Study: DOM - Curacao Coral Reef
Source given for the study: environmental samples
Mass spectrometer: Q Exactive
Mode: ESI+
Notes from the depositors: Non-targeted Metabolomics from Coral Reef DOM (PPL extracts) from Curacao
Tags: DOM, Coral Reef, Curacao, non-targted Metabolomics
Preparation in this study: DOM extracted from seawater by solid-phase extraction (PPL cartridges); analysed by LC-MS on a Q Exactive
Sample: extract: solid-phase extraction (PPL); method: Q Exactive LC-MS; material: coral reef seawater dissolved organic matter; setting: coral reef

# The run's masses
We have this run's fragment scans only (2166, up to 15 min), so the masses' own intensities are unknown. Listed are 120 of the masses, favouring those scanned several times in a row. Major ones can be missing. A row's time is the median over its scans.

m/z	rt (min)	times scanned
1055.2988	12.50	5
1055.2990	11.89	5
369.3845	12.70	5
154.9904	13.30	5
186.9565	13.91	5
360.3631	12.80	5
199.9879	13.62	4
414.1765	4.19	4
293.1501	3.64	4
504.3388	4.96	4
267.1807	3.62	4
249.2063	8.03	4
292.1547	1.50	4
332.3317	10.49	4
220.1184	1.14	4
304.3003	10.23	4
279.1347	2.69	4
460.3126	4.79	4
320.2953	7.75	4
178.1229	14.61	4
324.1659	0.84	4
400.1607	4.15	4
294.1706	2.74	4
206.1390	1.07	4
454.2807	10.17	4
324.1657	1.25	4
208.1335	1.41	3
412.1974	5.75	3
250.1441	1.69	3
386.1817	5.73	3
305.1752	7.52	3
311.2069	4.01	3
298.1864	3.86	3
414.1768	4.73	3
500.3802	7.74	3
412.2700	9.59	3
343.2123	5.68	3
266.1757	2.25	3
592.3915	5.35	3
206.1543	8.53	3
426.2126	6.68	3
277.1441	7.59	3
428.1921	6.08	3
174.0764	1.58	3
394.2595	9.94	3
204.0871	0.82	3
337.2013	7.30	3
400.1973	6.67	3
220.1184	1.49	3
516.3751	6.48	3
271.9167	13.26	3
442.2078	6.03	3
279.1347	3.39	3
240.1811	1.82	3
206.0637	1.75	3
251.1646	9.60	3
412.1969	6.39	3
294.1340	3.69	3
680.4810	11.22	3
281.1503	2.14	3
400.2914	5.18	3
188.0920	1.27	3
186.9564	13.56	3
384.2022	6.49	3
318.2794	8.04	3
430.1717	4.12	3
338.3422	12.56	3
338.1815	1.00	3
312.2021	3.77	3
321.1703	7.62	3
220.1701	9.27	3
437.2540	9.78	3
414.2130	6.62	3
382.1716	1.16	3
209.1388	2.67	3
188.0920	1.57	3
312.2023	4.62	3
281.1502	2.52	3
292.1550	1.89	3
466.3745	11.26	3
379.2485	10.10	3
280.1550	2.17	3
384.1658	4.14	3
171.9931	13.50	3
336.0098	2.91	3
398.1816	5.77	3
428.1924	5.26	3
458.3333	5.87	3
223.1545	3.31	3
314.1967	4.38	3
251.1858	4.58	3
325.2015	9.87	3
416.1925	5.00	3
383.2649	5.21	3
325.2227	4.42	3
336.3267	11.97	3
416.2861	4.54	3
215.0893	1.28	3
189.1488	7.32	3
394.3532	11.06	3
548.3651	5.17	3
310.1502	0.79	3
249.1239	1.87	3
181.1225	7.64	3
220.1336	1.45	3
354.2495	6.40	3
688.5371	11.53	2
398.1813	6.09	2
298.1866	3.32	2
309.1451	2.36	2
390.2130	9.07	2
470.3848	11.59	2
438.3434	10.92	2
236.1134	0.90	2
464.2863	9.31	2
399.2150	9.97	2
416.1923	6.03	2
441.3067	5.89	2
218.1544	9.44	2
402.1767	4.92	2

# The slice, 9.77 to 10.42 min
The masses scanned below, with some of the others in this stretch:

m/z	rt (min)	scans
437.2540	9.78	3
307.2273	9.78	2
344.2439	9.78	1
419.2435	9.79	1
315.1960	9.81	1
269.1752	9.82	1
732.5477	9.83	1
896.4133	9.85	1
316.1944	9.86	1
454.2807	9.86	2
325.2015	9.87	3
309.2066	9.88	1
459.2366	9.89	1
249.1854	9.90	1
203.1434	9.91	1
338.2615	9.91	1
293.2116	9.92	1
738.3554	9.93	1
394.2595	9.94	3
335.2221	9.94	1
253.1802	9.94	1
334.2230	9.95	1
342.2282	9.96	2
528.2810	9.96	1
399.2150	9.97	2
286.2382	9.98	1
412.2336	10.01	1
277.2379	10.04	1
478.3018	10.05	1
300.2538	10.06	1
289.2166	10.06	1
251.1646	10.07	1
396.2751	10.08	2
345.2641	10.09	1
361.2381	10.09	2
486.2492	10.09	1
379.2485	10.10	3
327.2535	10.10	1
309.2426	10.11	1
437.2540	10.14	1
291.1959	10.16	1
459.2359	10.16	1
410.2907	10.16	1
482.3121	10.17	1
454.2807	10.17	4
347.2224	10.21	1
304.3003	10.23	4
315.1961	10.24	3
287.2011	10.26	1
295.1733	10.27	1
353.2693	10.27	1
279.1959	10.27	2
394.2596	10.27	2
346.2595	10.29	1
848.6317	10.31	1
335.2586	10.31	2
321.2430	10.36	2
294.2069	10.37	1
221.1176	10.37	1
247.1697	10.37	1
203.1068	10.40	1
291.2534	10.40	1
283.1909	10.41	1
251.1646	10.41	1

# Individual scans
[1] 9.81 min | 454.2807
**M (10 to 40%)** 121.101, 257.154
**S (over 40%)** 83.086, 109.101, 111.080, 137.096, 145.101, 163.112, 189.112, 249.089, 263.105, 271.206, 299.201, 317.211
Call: Composition C24H40NO7+; not identified further.
Fragment ions: 317.211 C20H29O3+; 271.206 C19H27O+; 189.112 C9H17O4+; 163.112 C11H15O+; 145.101 C11H13+; 137.096 C9H13O+; 121.101 C9H13+; 111.080 C7H11O+; 109.101 C8H13+; 83.086 C6H11+

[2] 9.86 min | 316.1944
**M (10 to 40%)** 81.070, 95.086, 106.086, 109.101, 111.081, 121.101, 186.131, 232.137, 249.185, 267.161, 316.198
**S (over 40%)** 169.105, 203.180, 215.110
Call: Ion C16H30NO3S+, likely [M+H]+ of C16H29NO3S; structure open.
Fragment ions: 249.185 C16H25O2+; 232.137 C11H22NO2S+ (loss of C5H8O); 215.110 C11H19O2S+; 203.180 C15H23+; 186.131 C10H20NS+; 169.105 C10H17S+; 121.101 C9H13+; 111.081 C7H11O+; 109.101 C8H13+; 106.086 C4H12NO2+; 95.086 C7H11+; 81.070 C6H9+

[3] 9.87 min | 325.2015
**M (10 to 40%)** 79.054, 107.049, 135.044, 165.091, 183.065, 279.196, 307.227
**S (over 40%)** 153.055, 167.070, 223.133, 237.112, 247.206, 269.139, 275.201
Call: Composition C18H29O5+; not identified further.
Fragment ions: 279.196 C17H27O3+ (loss of CH2O2); 269.139 C14H21O5+ (loss of C4H8); 247.206 C17H27O+ (loss of CH2O4); 237.112 C13H17O4+ (loss of C5H12O); 223.133 C13H19O3+; 183.065 C9H11O4+; 167.070 C9H11O3+; 165.091 C10H13O2+; 153.055 C8H9O3+; 135.044 C8H7O2+; 107.049 C7H7O+; 79.054 C6H7+

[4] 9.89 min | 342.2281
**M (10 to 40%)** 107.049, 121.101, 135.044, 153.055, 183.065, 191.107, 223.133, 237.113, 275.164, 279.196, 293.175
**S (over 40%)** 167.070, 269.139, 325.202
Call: Ion C18H32NO5+, likely [M+NH4]+ of C18H28O5; structure open.
Fragment ions: 325.202 C18H29O5+ (loss of NH3); 293.175 C17H25O4+; 279.196 C17H27O3+ (loss of CH5NO2); 275.164 C17H23O3+; 269.139 C14H21O5+ (loss of C4H11N); 223.133 C13H19O3+; 183.065 C9H11O4+; 167.070 C9H11O3+; 153.055 C8H9O3+; 135.044 C8H7O2+; 121.101 C9H13+; 107.049 C7H7O+

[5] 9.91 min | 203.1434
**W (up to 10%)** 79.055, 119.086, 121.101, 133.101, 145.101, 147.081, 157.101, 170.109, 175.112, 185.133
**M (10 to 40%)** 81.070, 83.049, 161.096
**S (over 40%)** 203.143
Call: Composition C14H19O+; not identified further.
Fragment ions: 203.143 C14H19O+ precursor; 185.133 C14H17+ (loss of H2O); 175.112 C12H15O+ (loss of C2H4); 170.109 C13H14+•; 161.096 C11H13O+ (loss of C3H6); 157.101 C12H13+ (loss of C2H6O); 147.081 C10H11O+ (loss of C4H8); 145.101 C11H13+ (loss of C3H6O); 133.101 C10H13+ (loss of C4H6O); 121.101 C9H13+ (loss of C5H6O); 119.086 C9H11+ (loss of C5H8O); 83.049 C5H7O+; 81.070 C6H9+; 79.055 C6H7+

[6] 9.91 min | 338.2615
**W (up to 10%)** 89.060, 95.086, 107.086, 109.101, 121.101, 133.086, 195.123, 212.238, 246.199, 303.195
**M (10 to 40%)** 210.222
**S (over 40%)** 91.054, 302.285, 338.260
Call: Composition C21H37ClN+; not identified further. Likely class: Benzene and substituted derivatives.
Fragment ions: 338.260 C21H37ClN+ precursor; 302.285 C21H36N+ (loss of HCl); 246.199 C14H29ClN+ (loss of C7H8); 210.222 C14H28N+; 91.054 C7H7+

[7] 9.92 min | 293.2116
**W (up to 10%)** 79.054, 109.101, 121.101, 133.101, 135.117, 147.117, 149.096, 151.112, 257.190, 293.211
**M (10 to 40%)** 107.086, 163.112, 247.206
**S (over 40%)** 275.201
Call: Composition C18H29O3+; not identified further.
Fragment ions: 293.211 C18H29O3+ precursor; 275.201 C18H27O2+ (loss of H2O); 257.190 C18H25O+ (loss of 2 H2O); 247.206 C17H27O+ (loss of CH2O2); 163.112 C11H15O+; 151.112 C10H15O+; 149.096 C10H13O+; 147.117 C11H15+; 135.117 C10H15+; 133.101 C10H13+; 121.101 C9H13+; 109.101 C8H13+; 107.086 C8H11+; 79.054 C6H7+

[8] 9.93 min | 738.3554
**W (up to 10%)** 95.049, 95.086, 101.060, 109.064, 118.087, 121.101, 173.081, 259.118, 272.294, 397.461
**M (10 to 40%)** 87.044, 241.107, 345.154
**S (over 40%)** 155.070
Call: Ion C33H56NO17+, likely [M+NH4]+ of C33H52O17; structure open. Likely class: Carboxylic acids and derivatives.
Fragment ions: 345.154 C16H25O8+; 259.118 C12H19O6+; 241.107 C12H17O5+; 173.081 C8H13O4+; 155.070 C8H11O3+; 121.101 C9H13+; 109.064 C7H9O+; 101.060 C5H9O2+; 95.086 C7H11+; 95.049 C6H7O+; 87.044 C4H7O2+

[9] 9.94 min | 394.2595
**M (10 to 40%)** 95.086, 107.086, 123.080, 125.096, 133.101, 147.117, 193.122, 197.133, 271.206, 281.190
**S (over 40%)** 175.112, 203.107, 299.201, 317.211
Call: Ion C22H36NO5+, likely [M+NH4]+ of C22H32O5; structure open.
Fragment ions: 317.211 C20H29O3+ (loss of C2H7NO2); 299.201 C20H27O2+; 281.190 C20H25O+; 271.206 C19H27O+; 203.107 C13H15O2+; 197.133 C15H17+; 193.122 C12H17O2+; 175.112 C12H15O+; 147.117 C11H15+; 133.101 C10H13+; 125.096 C8H13O+; 123.080 C8H11O+; 107.086 C8H11+; 95.086 C7H11+

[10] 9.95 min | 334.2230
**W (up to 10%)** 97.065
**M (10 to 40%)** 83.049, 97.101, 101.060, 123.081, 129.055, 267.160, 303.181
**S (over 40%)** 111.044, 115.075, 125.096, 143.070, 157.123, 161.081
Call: Composition C16H32NO6+; not identified further.
Fragment ions: 303.181 C15H27O6+ (loss of CH5N); 267.160 C15H23O4+; 161.081 C7H13O4+; 157.123 C9H17O2+; 143.070 C7H11O3+; 129.055 C6H9O3+; 125.096 C8H13O+; 123.081 C8H11O+; 115.075 C6H11O2+; 111.044 C6H7O2+; 101.060 C5H9O2+; 97.101 C7H13+; 97.065 C6H9O+; 83.049 C5H7O+

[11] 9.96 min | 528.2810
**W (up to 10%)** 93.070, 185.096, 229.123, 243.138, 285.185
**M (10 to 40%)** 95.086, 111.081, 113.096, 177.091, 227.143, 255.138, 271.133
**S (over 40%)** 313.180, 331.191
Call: Ion C26H42NO10+, likely [M+NH4]+ of C26H38O10; structure open.
Fragment ions: 331.191 C20H27O4+; 285.185 C19H25O2+; 271.133 C17H19O3+; 255.138 C17H19O2+; 243.138 C16H19O2+; 229.123 C15H17O2+; 227.143 C16H19O+; 185.096 C13H13O+; 177.091 C11H13O2+; 113.096 C7H13O+; 111.081 C7H11O+; 95.086 C7H11+; 93.070 C7H9+

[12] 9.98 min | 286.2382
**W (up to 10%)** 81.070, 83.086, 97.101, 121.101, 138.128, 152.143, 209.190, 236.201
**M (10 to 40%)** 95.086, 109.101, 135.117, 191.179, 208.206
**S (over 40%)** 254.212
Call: Composition C16H32NO3+; not identified further.
Fragment ions: 254.212 C15H28NO2+ (loss of CH4O); 236.201 C15H26NO+; 209.190 C14H25O+ (loss of C2H7NO2); 208.206 C14H26N+ (loss of C2H6O3); 191.179 C14H23+; 152.143 C10H18N+; 138.128 C9H16N+; 135.117 C10H15+; 121.101 C9H13+; 109.101 C8H13+; 97.101 C7H13+; 95.086 C7H11+; 83.086 C6H11+; 81.070 C6H9+

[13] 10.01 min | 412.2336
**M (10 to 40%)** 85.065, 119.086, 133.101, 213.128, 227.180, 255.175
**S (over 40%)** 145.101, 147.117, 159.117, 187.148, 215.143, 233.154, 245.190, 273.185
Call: Ion C21H34NO7+, likely [M+NH4]+ of C21H30O7; structure open.
Fragment ions: 273.185 C18H25O2+; 255.175 C18H23O+; 245.190 C17H25O+; 233.154 C15H21O2+; 227.180 C17H23+; 215.143 C15H19O+; 213.128 C15H17O+; 187.148 C14H19+; 159.117 C12H15+; 147.117 C11H15+; 145.101 C11H13+; 133.101 C10H13+; 119.086 C9H11+; 85.065 C5H9O+

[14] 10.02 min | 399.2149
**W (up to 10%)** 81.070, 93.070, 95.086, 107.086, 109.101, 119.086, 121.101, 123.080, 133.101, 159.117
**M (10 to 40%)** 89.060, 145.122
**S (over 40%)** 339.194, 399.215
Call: Appears at about the same time as scan 9, and together they fit one molecule, C22H32O5, as [M+NH4]+ there and [M+Na]+ here. The ion is then C22H32NaO5+.
Fragment ions: 399.215 C22H32NaO5+ precursor; 339.194 C20H28NaO3+ (loss of C2H4O2); 159.117 C12H15+; 145.122 C8H17O2+; 133.101 C10H13+; 123.080 C8H11O+; 121.101 C9H13+; 119.086 C9H11+; 109.101 C8H13+; 107.086 C8H11+; 95.086 C7H11+; 93.070 C7H9+; 81.070 C6H9+

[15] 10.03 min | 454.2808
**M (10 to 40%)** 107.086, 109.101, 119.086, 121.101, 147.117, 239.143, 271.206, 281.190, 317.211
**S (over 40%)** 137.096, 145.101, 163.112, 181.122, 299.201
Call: Ion C24H40NO7+, likely [M+NH4]+ of C24H36O7; structure open.
Fragment ions: 317.211 C20H29O3+; 271.206 C19H27O+; 239.143 C17H19O+; 181.122 C11H17O2+; 163.112 C11H15O+; 147.117 C11H15+; 145.101 C11H13+; 137.096 C9H13O+; 121.101 C9H13+; 119.086 C9H11+; 109.101 C8H13+; 107.086 C8H11+

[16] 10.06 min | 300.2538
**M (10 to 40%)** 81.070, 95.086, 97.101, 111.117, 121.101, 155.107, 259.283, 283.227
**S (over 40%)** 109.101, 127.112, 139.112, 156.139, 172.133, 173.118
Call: Composition C17H34NO3+; not identified further.
Fragment ions: 283.227 C17H31O3+ (loss of NH3); 173.118 C9H17O3+; 172.133 C9H18NO2+; 156.139 C9H18NO+; 155.107 C9H15O2+; 139.112 C9H15O+; 127.112 C8H15O+; 121.101 C9H13+; 111.117 C8H15+; 109.101 C8H13+; 97.101 C7H13+; 95.086 C7H11+; 81.070 C6H9+

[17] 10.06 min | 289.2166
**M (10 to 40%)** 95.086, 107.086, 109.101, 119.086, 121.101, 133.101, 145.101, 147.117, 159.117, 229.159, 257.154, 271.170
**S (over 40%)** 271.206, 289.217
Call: Composition C19H29O2+; not identified further.
Fragment ions: 289.217 C19H29O2+ precursor; 271.206 C19H27O+ (loss of H2O); 229.159 C16H21O+ (loss of C3H8O); 159.117 C12H15+; 147.117 C11H15+; 145.101 C11H13+; 133.101 C10H13+; 121.101 C9H13+; 119.086 C9H11+; 109.101 C8H13+; 107.086 C8H11+; 95.086 C7H11+

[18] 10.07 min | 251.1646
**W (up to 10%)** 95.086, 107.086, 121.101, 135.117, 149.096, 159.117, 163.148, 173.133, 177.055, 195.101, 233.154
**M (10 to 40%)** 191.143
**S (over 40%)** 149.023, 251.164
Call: Ion C15H23O3+, likely [M+H]+ of C15H22O3; structure open.

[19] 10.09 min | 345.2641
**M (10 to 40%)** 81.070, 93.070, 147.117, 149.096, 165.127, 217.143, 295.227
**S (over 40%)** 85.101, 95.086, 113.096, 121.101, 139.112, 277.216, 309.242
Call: A weak lead: FA 18:1;O3 methyl ester, C19H36O5, [M+H]+.
Fragment ions: 309.242 C19H33O3+ (loss of 2 H2O); 295.227 C18H31O3+; 277.216 C18H29O2+; 217.143 C11H21O4+; 165.127 C11H17O+; 149.096 C10H13O+; 147.117 C11H15+; 139.112 C9H15O+; 121.101 C9H13+; 113.096 C7H13O+; 95.086 C7H11+; 93.070 C7H9+; 85.101 C6H13+; 81.070 C6H9+

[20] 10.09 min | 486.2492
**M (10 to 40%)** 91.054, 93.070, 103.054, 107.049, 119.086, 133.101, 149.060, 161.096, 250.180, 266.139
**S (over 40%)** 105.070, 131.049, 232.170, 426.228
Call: Composition C27H36NO7+; not identified further.
Fragment ions: 426.228 C25H32NO5+ (loss of C2H4O2); 266.139 C14H20NO4+; 250.180 C15H24NO2+; 232.170 C15H22NO+; 161.096 C11H13O+; 149.060 C9H9O2+; 133.101 C10H13+; 131.049 C9H7O+; 119.086 C9H11+; 107.049 C7H7O+; 105.070 C8H9+; 103.054 C8H7+; 93.070 C7H9+; 91.054 C7H7+

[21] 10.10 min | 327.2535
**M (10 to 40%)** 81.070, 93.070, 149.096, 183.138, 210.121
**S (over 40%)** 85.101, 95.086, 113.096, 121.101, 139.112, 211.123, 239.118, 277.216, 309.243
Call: Appears at about the same time as scan 19, and together they fit one molecule, C19H36O5, as [M+H]+ there and [M+H-H2O]+ here. So this ion is probably C19H35O4+.
Fragment ions: 309.243 C19H33O3+ (loss of H2O); 277.216 C18H29O2+; 183.138 C11H19O2+; 149.096 C10H13O+; 139.112 C9H15O+; 121.101 C9H13+; 113.096 C7H13O+; 95.086 C7H11+; 93.070 C7H9+; 85.101 C6H13+; 81.070 C6H9+

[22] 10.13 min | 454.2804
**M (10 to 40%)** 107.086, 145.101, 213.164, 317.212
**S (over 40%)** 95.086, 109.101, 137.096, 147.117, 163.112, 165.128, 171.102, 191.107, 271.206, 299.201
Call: Ion C24H40NO7+, likely [M+NH4]+ of C24H36O7; structure open.
Fragment ions: 317.212 C20H29O3+; 271.206 C19H27O+; 213.164 C16H21+; 191.107 C12H15O2+; 171.102 C9H15O3+; 165.128 C11H17O+; 163.112 C11H15O+; 147.117 C11H15+; 145.101 C11H13+; 137.096 C9H13O+; 109.101 C8H13+; 107.086 C8H11+; 95.086 C7H11+

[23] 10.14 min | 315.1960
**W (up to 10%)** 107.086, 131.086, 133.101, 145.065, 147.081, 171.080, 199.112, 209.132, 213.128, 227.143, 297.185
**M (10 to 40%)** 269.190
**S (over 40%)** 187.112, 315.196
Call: C20H26O3, [M+H]+: 1,4a-dimethyl-9-oxo-7-propan-2-yl-3,4,10,10a-tetrahydro-2H-phenanthrene-1-carboxylic acid or an isomer (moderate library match). CC(C)c1ccc2c(c1)C(=O)CC1C(C)(C(=O)O)CCCC21C. Class: Lipids and lipid-like molecules > Prenol lipids.
Fragment ions: 315.196 C20H27O3+ precursor; 269.190 C19H25O+ (loss of CH2O2); 227.143 C16H19O+ (loss of C4H8O2); 213.128 C15H17O+; 209.132 C16H17+; 199.112 C14H15O+; 187.112 C13H15O+; 171.080 C12H11O+; 147.081 C10H11O+; 145.065 C10H9O+; 133.101 C10H13+; 131.086 C10H11+; 107.086 C8H11+

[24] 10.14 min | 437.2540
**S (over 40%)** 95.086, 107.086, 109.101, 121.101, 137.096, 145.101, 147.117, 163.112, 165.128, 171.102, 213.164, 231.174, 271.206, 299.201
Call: Comes out with scan 15, and the two masses fit one molecule, C24H36O7, as [M+NH4]+ there and [M+H]+ here. The ion is then C24H37O7+.
Fragment ions: 299.201 C20H27O2+; 271.206 C19H27O+; 231.174 C16H23O+; 213.164 C16H21+; 171.102 C9H15O3+; 165.128 C11H17O+; 163.112 C11H15O+; 147.117 C11H15+; 145.101 C11H13+; 137.096 C9H13O+; 121.101 C9H13+; 109.101 C8H13+; 107.086 C8H11+; 95.086 C7H11+

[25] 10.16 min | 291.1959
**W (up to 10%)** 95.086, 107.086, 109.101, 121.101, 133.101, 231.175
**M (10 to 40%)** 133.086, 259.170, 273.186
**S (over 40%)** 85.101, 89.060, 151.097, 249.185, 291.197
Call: Composition C18H27O3+; not identified further.
Fragment ions: 291.197 C18H27O3+ precursor; 259.170 C17H23O2+ (loss of CH4O); 249.185 C16H25O2+ (loss of C2H2O); 231.175 C16H23O+ (loss of C2H4O2); 133.101 C10H13+; 121.101 C9H13+; 109.101 C8H13+; 107.086 C8H11+; 95.086 C7H11+; 85.101 C6H13+

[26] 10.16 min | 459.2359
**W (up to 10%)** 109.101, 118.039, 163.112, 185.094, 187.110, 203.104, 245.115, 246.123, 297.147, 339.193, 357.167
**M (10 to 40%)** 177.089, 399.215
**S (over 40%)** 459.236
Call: Elutes with scan 15, and together they fit one molecule, C24H36O7, as [M+NH4]+ there and [M+Na]+ here. The ion is then C24H36NaO7+.
Fragment ions: 459.236 C24H36NaO7+ precursor; 399.215 C22H32NaO5+ (loss of C2H4O2); 357.167 C19H26NaO5+; 339.193 C20H28NaO3+; 297.147 C17H22NaO3+; 246.123 C13H19NaO3+•; 245.115 C13H18NaO3+; 203.104 C11H16NaO2+; 187.110 C11H16NaO+; 185.094 C11H14NaO+; 177.089 C9H14NaO2+; 163.112 C11H15O+; 109.101 C8H13+

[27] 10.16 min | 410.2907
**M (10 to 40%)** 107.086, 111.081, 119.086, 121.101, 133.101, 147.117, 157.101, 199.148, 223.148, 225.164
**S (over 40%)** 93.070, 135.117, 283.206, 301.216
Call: Ion C23H40NO5+, likely [M+NH4]+ of C23H36O5; structure open.
Fragment ions: 301.216 C20H29O2+; 283.206 C20H27O+; 225.164 C17H21+; 223.148 C17H19+; 199.148 C15H19+; 157.101 C12H13+; 147.117 C11H15+; 135.117 C10H15+; 133.101 C10H13+; 121.101 C9H13+; 119.086 C9H11+; 111.081 C7H11O+; 107.086 C8H11+; 93.070 C7H9+

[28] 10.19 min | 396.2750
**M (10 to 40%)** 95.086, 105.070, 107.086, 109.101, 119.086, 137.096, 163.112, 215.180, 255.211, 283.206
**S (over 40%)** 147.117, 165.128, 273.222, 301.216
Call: Composition C22H38NO5+; not identified further.
Fragment ions: 301.216 C20H29O2+; 283.206 C20H27O+; 273.222 C19H29O+; 255.211 C19H27+; 215.180 C16H23+; 165.128 C11H17O+; 163.112 C11H15O+; 147.117 C11H15+; 137.096 C9H13O+; 119.086 C9H11+; 109.101 C8H13+; 107.086 C8H11+; 105.070 C8H9+; 95.086 C7H11+

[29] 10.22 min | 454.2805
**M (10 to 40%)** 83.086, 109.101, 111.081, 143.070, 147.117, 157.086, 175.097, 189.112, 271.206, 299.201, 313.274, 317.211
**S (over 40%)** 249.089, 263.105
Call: Ion C24H40NO7+, likely [M+NH4]+ of C24H36O7; structure open.
Fragment ions: 317.211 C20H29O3+; 313.274 C19H37O3+; 271.206 C19H27O+; 189.112 C9H17O4+; 175.097 C8H15O4+; 157.086 C8H13O3+; 147.117 C11H15+; 143.070 C7H11O3+; 111.081 C7H11O+; 109.101 C8H13+; 83.086 C6H11+

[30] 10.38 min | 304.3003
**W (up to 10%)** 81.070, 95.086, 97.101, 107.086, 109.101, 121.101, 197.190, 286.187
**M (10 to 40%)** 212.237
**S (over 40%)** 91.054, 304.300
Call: Composition C21H38N+; not identified further. Likely class: Benzene and substituted derivatives.
Fragment ions: 304.300 C21H38N+ precursor; 212.237 C14H30N+ (loss of C7H8); 91.054 C7H7+

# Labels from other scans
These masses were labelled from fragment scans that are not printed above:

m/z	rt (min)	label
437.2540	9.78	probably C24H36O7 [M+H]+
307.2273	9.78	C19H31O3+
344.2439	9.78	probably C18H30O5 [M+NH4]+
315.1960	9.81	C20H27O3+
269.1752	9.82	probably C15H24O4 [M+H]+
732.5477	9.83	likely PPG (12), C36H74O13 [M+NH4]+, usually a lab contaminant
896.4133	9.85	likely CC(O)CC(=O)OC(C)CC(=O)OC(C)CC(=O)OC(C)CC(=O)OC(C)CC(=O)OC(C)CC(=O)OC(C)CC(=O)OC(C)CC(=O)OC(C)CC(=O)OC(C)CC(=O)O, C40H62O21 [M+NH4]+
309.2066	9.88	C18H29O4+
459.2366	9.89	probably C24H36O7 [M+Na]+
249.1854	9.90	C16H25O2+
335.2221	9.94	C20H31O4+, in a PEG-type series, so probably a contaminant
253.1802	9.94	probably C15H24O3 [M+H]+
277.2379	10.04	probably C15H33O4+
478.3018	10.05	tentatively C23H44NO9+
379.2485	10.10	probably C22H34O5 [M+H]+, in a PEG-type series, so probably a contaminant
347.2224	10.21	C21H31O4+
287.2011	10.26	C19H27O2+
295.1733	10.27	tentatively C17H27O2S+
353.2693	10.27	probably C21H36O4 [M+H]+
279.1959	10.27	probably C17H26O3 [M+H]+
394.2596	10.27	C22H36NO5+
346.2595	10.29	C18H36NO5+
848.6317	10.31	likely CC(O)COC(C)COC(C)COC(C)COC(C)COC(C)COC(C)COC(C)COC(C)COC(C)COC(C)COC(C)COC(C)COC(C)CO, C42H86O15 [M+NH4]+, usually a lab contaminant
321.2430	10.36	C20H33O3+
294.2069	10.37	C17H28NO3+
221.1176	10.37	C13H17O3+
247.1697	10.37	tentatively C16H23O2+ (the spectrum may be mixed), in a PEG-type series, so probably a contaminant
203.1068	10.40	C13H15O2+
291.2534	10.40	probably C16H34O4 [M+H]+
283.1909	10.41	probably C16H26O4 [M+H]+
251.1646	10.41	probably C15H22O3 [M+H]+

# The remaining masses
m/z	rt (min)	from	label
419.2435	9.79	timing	probably [M+H-H2O]+ of the molecule that gives 437.2540 (C24H36O7)
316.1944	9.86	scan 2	probably C16H29NO3S [M+H]+
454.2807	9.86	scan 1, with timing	probably [M+NH4]+ of the molecule that gives 459.2366 (C24H36O7)
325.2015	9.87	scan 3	C18H29O5+
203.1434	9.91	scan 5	C14H19O+, in a PEG-type series, so probably a contaminant
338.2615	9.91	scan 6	C21H37ClN+
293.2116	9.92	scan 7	C18H29O3+
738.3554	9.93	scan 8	probably C33H52O17 [M+NH4]+
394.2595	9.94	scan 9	probably C22H32O5 [M+NH4]+
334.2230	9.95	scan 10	C16H32NO6+
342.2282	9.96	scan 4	probably C18H28O5 [M+NH4]+
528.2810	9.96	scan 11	probably C26H38O10 [M+NH4]+
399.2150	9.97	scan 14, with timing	probably [M+Na]+ of the molecule that gives 394.2595 (C22H32O5)
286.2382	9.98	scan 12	C16H32NO3+
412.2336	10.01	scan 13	probably C21H30O7 [M+NH4]+
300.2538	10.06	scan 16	C17H34NO3+
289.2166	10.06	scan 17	C19H29O2+
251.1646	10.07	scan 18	probably C15H22O3 [M+H]+
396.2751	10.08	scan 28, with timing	probably [M+NH4]+ of the molecule that gives 379.2485 (C22H34O5), in a PEG-type series, so probably a contaminant
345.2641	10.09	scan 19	tentatively FA 18:1;O3 methyl ester, C19H36O5 [M+H]+
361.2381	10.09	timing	probably [M+H-H2O]+ of the molecule that gives 379.2485 (C22H34O5), in a PEG-type series, so probably a contaminant
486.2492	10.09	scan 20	C27H36NO7+
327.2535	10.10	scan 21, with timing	probably [M+H-H2O]+ of the molecule that gives 345.2641 (tentatively FA 18:1;O3 methyl ester)
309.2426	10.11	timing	probably [M+H-2H2O]+ of the molecule that gives 345.2641 (tentatively FA 18:1;O3 methyl ester)
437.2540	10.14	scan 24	probably C24H36O7 [M+H]+
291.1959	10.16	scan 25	C18H27O3+, in a PEG-type series, so probably a contaminant
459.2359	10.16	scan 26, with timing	probably [M+Na]+ of the molecule that gives 437.2540 (C24H36O7)
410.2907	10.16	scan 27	probably C23H36O5 [M+NH4]+
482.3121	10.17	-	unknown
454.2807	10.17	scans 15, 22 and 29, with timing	probably [M+NH4]+ of the molecule that gives 437.2540 (C24H36O7)
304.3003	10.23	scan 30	C21H38N+
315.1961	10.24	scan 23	tentatively 1,4a-dimethyl-9-oxo-7-propan-2-yl-3,4,10,10a-tetrahydro-2H-phenanthrene-1-carboxylic acid or an isomer, C20H26O3 [M+H]+
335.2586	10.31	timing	probably [M+H-H2O]+ of the molecule that gives 353.2693 (C21H36O4)

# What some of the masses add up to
- At 9.78 min, 2 masses probably come from one molecule, C24H36O7: 437.2540 [M+H]+ and 419.2435 [M+H-H2O]+.
- At 9.89 min, 2 masses probably come from one molecule, C24H36O7: 459.2366 [M+Na]+ and 454.2807 [M+NH4]+.
- At 9.94 min, 2 masses probably come from one molecule, C22H32O5: 394.2595 [M+NH4]+ and 399.2150 [M+Na]+.
- At 10.09 min, 3 masses probably come from one molecule, tentatively FA 18:1;O3 methyl ester (C19H36O5): 345.2641 [M+H]+, 327.2535 [M+H-H2O]+ and 309.2426 [M+H-2H2O]+.
- At 10.10 min, 3 masses probably come from one molecule, C22H34O5, in a PEG-type series, so probably a contaminant: 379.2485 [M+H]+, 396.2751 [M+NH4]+ and 361.2381 [M+H-H2O]+.
- At 10.14 min, 3 masses probably come from one molecule, C24H36O7: 437.2540 [M+H]+, 459.2359 [M+Na]+ and 454.2807 [M+NH4]+.
- At 10.27 min, 2 masses probably come from one molecule, C21H36O4: 353.2693 [M+H]+ and 335.2586 [M+H-H2O]+.